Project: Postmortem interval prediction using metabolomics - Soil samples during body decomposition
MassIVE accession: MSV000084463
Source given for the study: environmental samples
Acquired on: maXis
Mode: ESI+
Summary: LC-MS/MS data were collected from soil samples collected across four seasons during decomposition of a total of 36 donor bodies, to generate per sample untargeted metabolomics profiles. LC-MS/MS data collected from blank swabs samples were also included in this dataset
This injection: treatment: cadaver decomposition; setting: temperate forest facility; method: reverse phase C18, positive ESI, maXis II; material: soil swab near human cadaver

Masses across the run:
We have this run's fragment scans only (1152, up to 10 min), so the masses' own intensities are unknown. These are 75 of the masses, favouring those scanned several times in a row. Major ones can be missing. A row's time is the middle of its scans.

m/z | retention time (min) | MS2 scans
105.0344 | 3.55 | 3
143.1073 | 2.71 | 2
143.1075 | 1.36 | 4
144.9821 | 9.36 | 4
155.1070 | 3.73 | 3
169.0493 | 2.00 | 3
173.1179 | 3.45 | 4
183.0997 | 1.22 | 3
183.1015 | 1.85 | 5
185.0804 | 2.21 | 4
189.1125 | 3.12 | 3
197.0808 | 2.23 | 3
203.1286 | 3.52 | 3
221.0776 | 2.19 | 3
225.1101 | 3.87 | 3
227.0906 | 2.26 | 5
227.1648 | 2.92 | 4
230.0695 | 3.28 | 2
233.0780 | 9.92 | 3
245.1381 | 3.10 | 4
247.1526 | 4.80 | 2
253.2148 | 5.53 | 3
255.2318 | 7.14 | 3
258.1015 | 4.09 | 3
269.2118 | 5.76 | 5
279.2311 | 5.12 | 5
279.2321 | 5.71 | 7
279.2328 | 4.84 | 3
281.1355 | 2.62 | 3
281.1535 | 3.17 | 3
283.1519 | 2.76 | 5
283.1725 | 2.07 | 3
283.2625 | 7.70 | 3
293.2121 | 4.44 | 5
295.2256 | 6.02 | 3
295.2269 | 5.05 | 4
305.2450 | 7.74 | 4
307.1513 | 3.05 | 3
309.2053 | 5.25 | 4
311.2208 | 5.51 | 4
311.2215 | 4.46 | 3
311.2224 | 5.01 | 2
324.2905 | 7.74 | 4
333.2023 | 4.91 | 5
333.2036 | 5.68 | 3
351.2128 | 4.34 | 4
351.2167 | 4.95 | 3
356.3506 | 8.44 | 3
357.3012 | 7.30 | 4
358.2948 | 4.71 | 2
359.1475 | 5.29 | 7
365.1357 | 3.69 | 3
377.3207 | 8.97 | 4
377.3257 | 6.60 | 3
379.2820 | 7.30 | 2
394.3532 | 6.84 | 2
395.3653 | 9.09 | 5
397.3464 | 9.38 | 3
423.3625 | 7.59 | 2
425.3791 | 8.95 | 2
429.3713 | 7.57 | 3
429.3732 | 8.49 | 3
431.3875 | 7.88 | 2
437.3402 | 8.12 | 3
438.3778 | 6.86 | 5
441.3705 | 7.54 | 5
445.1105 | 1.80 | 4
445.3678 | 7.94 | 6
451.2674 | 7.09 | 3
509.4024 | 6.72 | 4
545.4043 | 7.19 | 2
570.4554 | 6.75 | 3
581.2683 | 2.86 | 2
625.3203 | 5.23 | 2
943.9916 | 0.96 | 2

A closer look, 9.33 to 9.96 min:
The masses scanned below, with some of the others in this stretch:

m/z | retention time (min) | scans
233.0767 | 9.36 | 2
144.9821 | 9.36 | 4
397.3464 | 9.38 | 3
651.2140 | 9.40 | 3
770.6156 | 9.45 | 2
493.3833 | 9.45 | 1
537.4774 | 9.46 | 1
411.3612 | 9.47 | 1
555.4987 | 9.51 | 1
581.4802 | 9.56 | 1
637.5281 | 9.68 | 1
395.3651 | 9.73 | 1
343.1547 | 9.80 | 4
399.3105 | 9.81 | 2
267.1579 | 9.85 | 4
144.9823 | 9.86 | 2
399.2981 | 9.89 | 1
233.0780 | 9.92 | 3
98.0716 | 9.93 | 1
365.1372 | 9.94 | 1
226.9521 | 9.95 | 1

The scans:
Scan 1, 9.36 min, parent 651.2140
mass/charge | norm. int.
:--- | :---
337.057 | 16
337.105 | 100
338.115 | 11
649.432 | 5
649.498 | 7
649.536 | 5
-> Tentative composition C36H36NaO10+. This scan alone may not settle the call. Estimated probability 0.82.

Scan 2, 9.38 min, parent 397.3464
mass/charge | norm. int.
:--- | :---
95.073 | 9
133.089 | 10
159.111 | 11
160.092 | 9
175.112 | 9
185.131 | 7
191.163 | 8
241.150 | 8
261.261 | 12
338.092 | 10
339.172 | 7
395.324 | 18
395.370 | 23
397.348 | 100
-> Tentative composition C28H45O+. This scan alone may not settle the call.

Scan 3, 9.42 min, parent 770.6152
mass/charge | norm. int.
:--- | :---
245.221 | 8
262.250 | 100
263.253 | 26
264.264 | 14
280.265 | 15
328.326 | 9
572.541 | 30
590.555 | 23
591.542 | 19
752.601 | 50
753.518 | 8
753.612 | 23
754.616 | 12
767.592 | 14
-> Probably HexCer 38:2;O3, C44H83NO9, as [M+H]+. Estimated probability 0.74.
Fragment ions: m/z 262.250 C18H32N+; m/z 280.265 C18H34NO+; m/z 572.541 C38H70NO2+; m/z 590.555 C38H72NO3+; m/z 752.601 C44H82NO8+ loss of H2O

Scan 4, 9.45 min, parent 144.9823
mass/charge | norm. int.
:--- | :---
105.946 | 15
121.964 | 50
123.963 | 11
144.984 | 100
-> Tentative composition C5H2N2NaS+. This scan alone may not settle the call.

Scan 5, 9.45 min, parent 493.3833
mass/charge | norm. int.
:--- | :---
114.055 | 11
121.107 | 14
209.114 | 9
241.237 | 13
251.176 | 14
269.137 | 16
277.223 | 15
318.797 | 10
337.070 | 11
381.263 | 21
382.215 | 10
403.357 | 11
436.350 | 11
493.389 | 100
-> Tentative composition C28H54NaO5+. This scan alone may not settle the call.

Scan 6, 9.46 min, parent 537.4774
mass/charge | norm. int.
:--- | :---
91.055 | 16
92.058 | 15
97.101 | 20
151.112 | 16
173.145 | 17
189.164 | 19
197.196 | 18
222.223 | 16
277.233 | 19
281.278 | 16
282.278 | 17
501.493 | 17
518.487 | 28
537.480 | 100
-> By mass alone: 97.101 C7H13+.

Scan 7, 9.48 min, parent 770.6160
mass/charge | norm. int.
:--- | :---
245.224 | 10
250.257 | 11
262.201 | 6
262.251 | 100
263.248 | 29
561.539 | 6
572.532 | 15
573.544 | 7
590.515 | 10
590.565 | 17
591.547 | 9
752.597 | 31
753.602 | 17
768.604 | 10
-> Probably HexCer 38:2;O3, C44H83NO9, as [M+H]+. Estimated probability 0.74.
Fragment ions: m/z 245.224 C18H29+; m/z 262.201 C13H28NO4+; m/z 262.251 C18H32N+; m/z 561.539 C41H69+; m/z 590.515 C37H68NO4+; m/z 590.565 C42H72N+; m/z 591.547 C42H71O+; m/z 752.597 C44H82NO8+ loss of H2O

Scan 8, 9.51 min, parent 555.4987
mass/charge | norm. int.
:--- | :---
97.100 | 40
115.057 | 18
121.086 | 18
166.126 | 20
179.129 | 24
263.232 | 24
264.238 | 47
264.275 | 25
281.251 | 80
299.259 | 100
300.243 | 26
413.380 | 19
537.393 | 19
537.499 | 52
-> Composition C34H67O5+; not identified further. This scan alone may not settle the call. Much of the strong signal is not assigned to this ion.

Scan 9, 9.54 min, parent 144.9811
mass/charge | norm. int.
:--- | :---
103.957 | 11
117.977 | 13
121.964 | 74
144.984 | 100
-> Tentative composition C5H2N2NaS+. This scan alone may not settle the call.

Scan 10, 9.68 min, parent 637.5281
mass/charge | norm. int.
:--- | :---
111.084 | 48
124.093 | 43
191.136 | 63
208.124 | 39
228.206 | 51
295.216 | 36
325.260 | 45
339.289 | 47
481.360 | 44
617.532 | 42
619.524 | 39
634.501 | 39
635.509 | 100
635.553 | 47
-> Tentative composition C39H71O6+. The selected precursor is its M+2 isotope peak.

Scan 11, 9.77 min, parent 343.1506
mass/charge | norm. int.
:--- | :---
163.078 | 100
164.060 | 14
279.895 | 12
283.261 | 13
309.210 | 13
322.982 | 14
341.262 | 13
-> Composition C20H23O5+; not identified further. This scan alone may not settle the call. Much of the strong signal is not assigned to this ion.

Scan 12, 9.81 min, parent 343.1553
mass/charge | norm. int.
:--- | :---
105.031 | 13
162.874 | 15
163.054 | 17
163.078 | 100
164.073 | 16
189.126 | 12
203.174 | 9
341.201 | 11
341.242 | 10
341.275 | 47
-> Composition C20H23O5+; not identified further. This scan alone may not settle the call. Much of the strong signal is not assigned to this ion.

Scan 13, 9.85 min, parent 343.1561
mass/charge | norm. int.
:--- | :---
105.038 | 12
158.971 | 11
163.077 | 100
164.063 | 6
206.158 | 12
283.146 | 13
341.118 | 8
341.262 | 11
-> Likely Di(propylene glycol) dibenzoate, CC(COCC(C)OC(=O)c1ccccc1)OC(=O)c1ccccc1 (C20H22O5, [M+H]+). Estimated probability 0.75.
Chance of each structure for C20H22O5 [M+H]+: Di(propylene glycol) dibenzoate, CC(COCC(C)OC(=O)c1ccccc1)OC(=O)c1ccccc1 0.75; something else 0.25
Fragment ions: m/z 163.077 C10H11O2+

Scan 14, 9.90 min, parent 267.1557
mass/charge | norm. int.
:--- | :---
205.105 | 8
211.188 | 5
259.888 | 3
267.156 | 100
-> Tentative composition C15H23O4+. This scan alone may not settle the call.

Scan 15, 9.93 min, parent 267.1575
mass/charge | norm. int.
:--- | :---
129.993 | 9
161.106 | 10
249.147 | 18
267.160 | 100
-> Tentative composition C15H23O4+. This scan alone may not settle the call.

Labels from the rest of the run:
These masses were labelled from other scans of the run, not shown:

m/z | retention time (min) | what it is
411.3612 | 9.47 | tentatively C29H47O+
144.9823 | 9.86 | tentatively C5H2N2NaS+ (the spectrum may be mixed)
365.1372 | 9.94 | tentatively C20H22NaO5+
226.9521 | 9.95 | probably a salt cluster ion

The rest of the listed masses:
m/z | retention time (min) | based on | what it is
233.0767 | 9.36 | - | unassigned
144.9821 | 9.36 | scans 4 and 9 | tentatively C5H2N2NaS+
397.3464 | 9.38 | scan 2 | tentatively C28H45O+
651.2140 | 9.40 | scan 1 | tentatively C36H36NaO10+
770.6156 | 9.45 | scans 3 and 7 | likely HexCer 38:2;O3, C44H83NO9 [M+H]+
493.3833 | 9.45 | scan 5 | tentatively C28H54NaO5+
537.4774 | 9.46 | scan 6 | unassigned
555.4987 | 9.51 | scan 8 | probably C34H67O5+ (the spectrum may be mixed)
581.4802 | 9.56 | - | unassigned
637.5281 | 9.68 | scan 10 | perhaps an isotope peak of C39H71O6+
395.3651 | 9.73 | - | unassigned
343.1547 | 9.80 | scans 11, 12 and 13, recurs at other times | likely Di(propylene glycol) dibenzoate, C20H22O5 [M+H]+, usually a lab contaminant (perhaps background, or a peak's tail)
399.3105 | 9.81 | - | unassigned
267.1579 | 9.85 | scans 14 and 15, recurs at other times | tentatively C15H23O4+ (perhaps background, or a peak's tail)
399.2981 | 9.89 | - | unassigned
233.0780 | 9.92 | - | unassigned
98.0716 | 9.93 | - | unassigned